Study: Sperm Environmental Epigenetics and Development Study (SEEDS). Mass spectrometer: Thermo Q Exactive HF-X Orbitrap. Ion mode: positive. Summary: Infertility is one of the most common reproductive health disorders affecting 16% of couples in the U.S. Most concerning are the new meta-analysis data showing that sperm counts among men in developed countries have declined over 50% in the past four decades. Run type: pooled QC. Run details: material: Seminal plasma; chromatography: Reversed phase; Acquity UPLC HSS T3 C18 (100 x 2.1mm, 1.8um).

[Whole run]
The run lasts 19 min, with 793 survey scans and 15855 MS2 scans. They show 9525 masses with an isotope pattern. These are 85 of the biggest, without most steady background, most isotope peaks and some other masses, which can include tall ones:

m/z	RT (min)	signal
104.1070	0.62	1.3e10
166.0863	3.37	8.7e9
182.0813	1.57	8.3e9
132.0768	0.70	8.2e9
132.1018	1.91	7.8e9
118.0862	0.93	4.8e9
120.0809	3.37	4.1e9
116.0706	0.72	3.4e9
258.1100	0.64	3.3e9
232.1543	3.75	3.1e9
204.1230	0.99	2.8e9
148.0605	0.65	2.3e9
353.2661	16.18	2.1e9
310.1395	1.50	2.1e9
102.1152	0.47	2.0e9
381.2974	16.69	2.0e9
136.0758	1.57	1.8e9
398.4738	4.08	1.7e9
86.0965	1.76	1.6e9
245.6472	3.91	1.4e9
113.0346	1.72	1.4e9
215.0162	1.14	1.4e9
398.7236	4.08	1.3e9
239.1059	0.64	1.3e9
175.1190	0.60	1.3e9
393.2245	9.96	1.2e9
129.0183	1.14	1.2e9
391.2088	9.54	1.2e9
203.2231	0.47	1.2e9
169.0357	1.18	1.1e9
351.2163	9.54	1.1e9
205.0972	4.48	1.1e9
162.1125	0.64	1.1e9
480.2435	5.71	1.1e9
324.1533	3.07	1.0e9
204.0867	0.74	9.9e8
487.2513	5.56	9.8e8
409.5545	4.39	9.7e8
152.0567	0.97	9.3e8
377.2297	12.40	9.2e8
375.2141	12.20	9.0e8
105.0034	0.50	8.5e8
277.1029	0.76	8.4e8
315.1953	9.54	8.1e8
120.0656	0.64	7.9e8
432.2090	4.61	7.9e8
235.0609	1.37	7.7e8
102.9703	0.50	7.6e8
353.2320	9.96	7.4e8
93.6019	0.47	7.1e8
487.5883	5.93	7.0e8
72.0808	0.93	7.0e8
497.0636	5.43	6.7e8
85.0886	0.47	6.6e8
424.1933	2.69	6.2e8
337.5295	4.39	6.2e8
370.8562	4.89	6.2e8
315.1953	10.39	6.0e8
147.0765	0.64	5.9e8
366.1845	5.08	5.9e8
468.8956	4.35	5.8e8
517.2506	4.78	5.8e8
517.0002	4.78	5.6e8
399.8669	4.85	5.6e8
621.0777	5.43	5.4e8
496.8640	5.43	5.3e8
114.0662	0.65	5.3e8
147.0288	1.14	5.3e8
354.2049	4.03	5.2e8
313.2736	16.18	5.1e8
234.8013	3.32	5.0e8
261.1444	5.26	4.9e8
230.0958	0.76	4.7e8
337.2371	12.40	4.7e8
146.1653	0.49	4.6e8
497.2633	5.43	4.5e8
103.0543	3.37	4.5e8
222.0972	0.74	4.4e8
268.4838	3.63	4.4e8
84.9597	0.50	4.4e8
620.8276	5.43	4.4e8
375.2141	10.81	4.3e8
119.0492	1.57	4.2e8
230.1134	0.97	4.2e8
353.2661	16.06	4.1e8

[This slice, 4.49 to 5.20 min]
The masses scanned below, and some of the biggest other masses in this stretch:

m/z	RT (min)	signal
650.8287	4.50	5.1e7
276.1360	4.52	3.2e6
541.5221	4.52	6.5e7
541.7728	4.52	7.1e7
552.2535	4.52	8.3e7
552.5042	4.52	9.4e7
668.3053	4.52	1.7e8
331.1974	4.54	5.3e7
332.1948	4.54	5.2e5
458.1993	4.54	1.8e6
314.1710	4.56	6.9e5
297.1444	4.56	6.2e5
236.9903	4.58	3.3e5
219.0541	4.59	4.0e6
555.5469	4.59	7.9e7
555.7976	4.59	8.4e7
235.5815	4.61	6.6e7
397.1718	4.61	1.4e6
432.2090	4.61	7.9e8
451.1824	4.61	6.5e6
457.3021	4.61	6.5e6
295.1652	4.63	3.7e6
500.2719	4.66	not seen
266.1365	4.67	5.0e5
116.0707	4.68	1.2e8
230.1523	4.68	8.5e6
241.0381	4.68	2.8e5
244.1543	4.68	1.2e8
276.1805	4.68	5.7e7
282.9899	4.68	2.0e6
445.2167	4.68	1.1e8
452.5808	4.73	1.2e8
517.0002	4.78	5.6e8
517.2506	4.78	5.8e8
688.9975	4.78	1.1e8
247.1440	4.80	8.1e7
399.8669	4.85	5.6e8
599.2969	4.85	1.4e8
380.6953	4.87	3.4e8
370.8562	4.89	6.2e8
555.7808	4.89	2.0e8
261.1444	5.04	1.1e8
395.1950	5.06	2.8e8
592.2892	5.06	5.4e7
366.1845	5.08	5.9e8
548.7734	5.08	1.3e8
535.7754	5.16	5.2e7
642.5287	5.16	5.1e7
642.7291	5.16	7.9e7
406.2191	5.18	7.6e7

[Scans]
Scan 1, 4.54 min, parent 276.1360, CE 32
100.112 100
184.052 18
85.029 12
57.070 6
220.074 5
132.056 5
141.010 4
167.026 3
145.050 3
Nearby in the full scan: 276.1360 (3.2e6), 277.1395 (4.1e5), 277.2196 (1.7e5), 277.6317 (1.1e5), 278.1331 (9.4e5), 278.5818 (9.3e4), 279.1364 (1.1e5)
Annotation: Tentative formulas, best first: C12H23NO4P+, score 0.61; C13H23ClNO3+, score 0.24. If right, neutral C12H22NO4P, [M+H]+. If C12H23NO4P+: assigned product ions: 220.074 C8H15NO4P+, 100.112 C6H14N+, 57.070 C4H9+.

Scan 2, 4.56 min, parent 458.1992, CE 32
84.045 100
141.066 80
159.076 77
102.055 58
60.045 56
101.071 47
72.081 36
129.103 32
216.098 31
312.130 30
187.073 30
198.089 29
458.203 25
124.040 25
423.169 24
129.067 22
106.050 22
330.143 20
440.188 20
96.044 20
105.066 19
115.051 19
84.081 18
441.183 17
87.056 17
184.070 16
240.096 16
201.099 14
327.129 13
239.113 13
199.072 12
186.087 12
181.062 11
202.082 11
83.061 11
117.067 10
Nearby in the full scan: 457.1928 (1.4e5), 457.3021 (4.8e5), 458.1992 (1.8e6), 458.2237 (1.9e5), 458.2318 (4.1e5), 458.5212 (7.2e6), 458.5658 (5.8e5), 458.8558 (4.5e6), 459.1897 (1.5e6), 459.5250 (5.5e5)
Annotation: Likely formula C17H27N7O8 ([M+H]+, ion C17H28N7O8+). This scan alone may not settle the call. Confidence 0.91. The spectrum may be mixed.
Fragment ions:
- 60.045: C2H6NO+
- 72.081: C4H10N+
- 83.061: C4H7N2+
- 84.045: C4H6NO+
- 84.081: C5H10N+
- 87.056: C3H7N2O+
- 96.044: C5H6NO+
- 101.071: C4H9N2O+
- 102.055: C4H8NO2+
- 105.066: C3H9N2O2+
- 106.050: C3H8NO3+
- 115.051: C4H7N2O2+
- 124.040: C6H6NO2+
- 129.103: C6H13N2O+
- 141.066: C6H9N2O2+
- 159.076: C6H11N2O3+
- 181.062: C8H9N2O3+
- 186.087: C7H12N3O3+
- 187.073: C8H7N6+
- 198.089: C10H14O4+•
- 199.072: C8H11N2O4+
- 201.099: C7H13N4O3+
- 202.082: C7H12N3O4+
- 216.098: C8H14N3O4+
- 239.113: C9H19O7+
- 312.130: C12H18N5O5+
- 440.188: C17H26N7O7+ loss of H2O
- 458.203: C17H28N7O8+ (precursor)

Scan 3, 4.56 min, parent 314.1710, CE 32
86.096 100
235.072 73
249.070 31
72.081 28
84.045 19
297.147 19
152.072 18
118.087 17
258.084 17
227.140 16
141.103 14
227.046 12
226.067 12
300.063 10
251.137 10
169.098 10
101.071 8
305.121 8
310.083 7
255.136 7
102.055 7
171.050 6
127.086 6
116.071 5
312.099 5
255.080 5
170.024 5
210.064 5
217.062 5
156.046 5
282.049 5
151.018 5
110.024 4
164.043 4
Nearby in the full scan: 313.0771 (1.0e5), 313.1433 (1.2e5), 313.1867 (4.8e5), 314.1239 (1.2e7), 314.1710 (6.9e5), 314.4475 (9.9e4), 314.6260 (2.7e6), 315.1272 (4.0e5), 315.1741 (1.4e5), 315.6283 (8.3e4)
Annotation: Ion formula C14H24N3O5+; adduct and structure open. This ion alone may not settle the call. The spectrum may be mixed.

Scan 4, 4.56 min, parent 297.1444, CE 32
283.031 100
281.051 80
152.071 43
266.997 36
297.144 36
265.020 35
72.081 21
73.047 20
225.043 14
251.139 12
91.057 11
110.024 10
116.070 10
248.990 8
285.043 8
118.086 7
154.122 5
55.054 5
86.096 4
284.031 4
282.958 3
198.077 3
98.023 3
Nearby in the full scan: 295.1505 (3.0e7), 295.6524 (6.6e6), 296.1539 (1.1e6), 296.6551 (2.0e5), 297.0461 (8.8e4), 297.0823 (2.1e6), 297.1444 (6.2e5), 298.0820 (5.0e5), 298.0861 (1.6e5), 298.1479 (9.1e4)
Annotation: Tentative composition C14H21N2O5+. This ion alone may not settle the call. Much of the strong signal is not assigned to this ion. The spectrum may be mixed.

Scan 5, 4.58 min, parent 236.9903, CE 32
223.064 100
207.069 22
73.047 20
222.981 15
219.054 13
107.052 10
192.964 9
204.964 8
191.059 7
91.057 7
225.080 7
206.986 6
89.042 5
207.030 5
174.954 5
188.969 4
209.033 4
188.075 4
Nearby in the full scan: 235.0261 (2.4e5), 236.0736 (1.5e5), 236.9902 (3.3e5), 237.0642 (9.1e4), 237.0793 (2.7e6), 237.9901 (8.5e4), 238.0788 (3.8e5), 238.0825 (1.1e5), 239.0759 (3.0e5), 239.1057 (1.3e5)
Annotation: Likely siloxane background ion. Confidence 0.95. The spectrum may be mixed.

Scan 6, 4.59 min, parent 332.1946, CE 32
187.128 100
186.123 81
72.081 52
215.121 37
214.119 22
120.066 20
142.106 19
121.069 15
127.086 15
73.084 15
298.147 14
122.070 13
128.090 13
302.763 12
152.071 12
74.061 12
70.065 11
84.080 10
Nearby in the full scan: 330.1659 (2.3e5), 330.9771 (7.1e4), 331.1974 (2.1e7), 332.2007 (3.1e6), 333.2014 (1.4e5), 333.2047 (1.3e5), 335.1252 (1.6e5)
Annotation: Small ions: 152.071 C8H10NO2+, 120.066 C4H10NO3+, 84.080 C5H10N+, 74.061 C3H8NO+, 72.081 C4H10N+, 70.065 C4H8N+. The spectrum may be mixed.

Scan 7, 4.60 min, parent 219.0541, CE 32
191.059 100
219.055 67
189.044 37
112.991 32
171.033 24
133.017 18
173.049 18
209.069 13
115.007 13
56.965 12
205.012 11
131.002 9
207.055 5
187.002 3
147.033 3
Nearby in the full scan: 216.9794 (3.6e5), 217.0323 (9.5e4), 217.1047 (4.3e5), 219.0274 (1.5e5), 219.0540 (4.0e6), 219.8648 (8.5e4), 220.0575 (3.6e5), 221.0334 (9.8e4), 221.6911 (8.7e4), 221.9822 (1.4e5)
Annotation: Probably not a sample metabolite as such: calcium adduct ion, CaC7H15O5+. Confidence 0.96.

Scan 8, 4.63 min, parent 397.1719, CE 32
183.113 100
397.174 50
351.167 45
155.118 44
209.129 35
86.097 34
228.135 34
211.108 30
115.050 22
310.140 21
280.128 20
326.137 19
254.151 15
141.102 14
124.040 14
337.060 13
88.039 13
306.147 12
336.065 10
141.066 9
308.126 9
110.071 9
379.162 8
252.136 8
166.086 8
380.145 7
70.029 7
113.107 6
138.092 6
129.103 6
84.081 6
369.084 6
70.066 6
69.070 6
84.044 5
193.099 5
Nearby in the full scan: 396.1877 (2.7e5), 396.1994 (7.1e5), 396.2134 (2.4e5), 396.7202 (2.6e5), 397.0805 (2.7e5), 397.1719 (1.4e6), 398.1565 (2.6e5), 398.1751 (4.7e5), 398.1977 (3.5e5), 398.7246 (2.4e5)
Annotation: Tentative composition C17H25N4O7+. Confidence 0.76.
Fragment ions:
- 69.070: C5H9+
- 70.029: C3H4NO+
- 70.066: C4H8N+
- 84.044: C4H6NO+
- 84.081: C5H10N+
- 86.097: C5H12N+
- 88.039: C3H6NO2+
- 110.071: C5H8N3+
- 113.107: C6H13N2+
- 115.050: C4H7N2O2+
- 124.040: C6H6NO2+
- 129.103: C6H13N2O+
- 141.066: C6H9N2O2+
- 141.102: C7H13N2O+
- 155.118: C8H15N2O+
- 166.086: C9H12NO2+
- 183.113: C9H15N2O2+
- 209.129: C11H17N2O2+
- 211.108: C10H15N2O3+
- 228.135: C10H18N3O3+
- 254.151: C14H22O4+•
- 310.140: C14H20N3O5+ loss of C3H5NO2
- 351.167: C16H23N4O5+ loss of CH2O2
- 379.162: C17H23N4O6+ loss of H2O
- 380.145: C17H22N3O7+ loss of NH3
- 397.174: C17H25N4O7+ (precursor)

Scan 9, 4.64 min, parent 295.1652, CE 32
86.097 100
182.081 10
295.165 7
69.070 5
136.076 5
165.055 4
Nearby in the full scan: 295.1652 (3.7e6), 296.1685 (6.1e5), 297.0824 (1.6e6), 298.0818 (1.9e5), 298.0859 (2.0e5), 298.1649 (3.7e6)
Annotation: Tentatively H-Leu-Tyr-OH, CC(C)CC(N)C(=O)NC(Cc1ccc(O)cc1)C(=O)O or a related isomer (C15H22N2O4, [M+H]+). Confidence 0.65.
Fragment ions:
- 69.070: C5H9+
- 86.097: C5H12N+
- 136.076: C8H10NO+
- 182.081: C9H12NO3+
- 295.165: C15H23N2O4+ (precursor)

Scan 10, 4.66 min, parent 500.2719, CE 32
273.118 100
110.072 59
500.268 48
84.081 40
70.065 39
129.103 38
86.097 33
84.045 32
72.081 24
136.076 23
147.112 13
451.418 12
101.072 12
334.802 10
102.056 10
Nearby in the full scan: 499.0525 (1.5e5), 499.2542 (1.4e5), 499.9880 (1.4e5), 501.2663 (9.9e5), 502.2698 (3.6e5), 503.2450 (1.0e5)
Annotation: Likely formula C22H37N5O8 ([M+H]+, ion C22H38N5O8+). This scan alone may not settle the call. Confidence 0.88.
Fragment ions:
- 70.065: C4H8N+
- 72.081: C4H10N+
- 84.045: C4H6NO+
- 84.081: C5H10N+
- 86.097: C5H12N+
- 102.056: C4H8NO2+
- 110.072: C5H8N3+
- 129.103: C6H13N2O+
- 136.076: C8H10NO+
- 147.112: C6H15N2O2+
- 500.268: C22H38N5O8+ (precursor)

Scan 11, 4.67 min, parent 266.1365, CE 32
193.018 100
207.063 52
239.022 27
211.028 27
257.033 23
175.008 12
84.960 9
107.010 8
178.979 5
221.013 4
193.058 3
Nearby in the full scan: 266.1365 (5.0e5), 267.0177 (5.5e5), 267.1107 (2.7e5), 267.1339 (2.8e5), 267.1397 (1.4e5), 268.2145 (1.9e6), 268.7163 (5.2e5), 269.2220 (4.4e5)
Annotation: Ion formula C12H21NNaO4+; adduct and structure open. This ion alone may not settle the call. Much of the strong signal is not assigned to this ion.

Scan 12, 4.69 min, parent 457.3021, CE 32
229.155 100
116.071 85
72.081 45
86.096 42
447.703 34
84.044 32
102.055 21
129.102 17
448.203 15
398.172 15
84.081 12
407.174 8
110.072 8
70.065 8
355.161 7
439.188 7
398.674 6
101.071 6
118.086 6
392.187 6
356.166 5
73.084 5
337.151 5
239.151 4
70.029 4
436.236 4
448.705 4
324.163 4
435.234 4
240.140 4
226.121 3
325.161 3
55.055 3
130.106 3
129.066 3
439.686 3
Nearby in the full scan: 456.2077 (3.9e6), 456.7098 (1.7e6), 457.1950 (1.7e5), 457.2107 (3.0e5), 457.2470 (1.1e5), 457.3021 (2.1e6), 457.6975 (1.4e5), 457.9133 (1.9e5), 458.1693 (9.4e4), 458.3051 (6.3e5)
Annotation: Tentative composition C22H41N4O6+. Confidence 0.76. The spectrum may be mixed.
Fragment ions:
- 70.065: C4H8N+
- 72.081: C4H10N+
- 84.044: C4H6NO+
- 84.081: C5H10N+
- 86.096: C5H12N+
- 101.071: C4H9N2O+
- 102.055: C4H8NO2+
- 110.072: C5H8N3+
- 116.071: C5H10NO2+
- 118.086: C5H12NO2+
- 129.102: C6H13N2O+
- 229.155: C11H21N2O3+
- 239.151: C11H19N4O2+

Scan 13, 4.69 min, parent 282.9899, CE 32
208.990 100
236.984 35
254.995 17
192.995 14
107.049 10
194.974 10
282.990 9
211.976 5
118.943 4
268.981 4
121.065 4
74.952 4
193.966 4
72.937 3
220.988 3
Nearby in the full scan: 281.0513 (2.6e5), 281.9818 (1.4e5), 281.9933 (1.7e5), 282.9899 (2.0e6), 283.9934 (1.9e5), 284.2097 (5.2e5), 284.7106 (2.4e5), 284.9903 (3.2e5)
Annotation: Mass differences fit CO to 254.995, CH2O2 to 236.984, C2H2O3 to 208.990.

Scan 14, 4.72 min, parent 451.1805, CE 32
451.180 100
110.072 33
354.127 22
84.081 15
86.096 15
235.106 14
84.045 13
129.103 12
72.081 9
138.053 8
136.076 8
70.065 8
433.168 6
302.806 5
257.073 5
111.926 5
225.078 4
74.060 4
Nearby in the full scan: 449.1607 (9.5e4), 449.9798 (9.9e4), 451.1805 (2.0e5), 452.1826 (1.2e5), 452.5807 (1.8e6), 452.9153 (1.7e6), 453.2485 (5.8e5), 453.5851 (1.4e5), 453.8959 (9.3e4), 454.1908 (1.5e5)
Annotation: Small ions: 136.076 C8H10NO+, 86.096 C5H12N+, 84.081 C5H10N+, 84.045 C4H6NO+, 74.060 C3H8NO+, 72.081 C4H10N+, 70.065 C4H8N+.

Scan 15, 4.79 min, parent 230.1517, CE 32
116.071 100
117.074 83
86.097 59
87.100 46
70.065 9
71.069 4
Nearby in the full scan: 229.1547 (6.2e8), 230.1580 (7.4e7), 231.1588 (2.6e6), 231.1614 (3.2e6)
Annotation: Small ions: 116.071 C5H10NO2+, 86.097 C5H12N+, 70.065 C4H8N+. The spectrum may be mixed.

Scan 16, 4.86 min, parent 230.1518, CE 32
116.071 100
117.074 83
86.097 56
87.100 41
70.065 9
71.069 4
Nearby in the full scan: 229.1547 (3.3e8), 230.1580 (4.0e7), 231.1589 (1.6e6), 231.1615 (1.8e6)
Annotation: Small ions: 116.071 C5H10NO2+, 86.097 C5H12N+, 70.065 C4H8N+. The spectrum may be mixed.

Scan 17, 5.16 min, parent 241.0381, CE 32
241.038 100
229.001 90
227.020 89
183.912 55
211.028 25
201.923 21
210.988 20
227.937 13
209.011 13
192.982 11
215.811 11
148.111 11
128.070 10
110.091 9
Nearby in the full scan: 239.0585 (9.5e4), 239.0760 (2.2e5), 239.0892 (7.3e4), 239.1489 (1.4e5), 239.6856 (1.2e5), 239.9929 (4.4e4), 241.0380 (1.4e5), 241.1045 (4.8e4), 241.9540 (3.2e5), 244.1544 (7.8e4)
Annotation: Likely metal adduct ion. Confidence 0.59.

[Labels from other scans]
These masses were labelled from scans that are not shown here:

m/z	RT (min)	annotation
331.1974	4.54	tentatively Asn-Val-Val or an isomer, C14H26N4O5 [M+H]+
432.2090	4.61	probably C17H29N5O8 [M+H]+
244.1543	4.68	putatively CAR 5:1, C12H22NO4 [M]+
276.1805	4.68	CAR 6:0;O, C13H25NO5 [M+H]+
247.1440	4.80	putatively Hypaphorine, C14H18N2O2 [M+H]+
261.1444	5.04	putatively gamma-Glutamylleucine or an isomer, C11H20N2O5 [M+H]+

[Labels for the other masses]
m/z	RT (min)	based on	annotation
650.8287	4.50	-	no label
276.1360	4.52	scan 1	no label
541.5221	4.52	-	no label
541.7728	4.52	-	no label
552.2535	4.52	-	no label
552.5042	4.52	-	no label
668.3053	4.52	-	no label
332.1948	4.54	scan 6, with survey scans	probably an isotope peak of 331.1974
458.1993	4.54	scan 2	probably C17H27N7O8 [M+H]+ (the spectrum may be mixed)
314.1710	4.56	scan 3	probably C14H24N3O5+ (the spectrum may be mixed)
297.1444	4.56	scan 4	tentatively C14H21N2O5+ (the spectrum may be mixed)
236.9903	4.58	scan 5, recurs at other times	probably a siloxane background ion (perhaps background, or a peak's tail)
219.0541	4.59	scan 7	probably a calcium adduct ion
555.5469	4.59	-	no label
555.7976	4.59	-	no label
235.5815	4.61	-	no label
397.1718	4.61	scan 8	tentatively C17H25N4O7+
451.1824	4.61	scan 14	no label
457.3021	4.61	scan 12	tentatively C22H41N4O6+ (the spectrum may be mixed)
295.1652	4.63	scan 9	tentatively H-Leu-Tyr-OH or an isomer, C15H22N2O4 [M+H]+
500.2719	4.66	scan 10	probably C22H37N5O8 [M+H]+ (not in the survey scan, so doubtful)
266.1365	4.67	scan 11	probably C12H21NNaO4+ (the spectrum may be mixed)
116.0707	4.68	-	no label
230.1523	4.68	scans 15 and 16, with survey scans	probably an isotope peak of 229.1547
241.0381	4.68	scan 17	probably a metal adduct ion
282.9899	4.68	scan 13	no label
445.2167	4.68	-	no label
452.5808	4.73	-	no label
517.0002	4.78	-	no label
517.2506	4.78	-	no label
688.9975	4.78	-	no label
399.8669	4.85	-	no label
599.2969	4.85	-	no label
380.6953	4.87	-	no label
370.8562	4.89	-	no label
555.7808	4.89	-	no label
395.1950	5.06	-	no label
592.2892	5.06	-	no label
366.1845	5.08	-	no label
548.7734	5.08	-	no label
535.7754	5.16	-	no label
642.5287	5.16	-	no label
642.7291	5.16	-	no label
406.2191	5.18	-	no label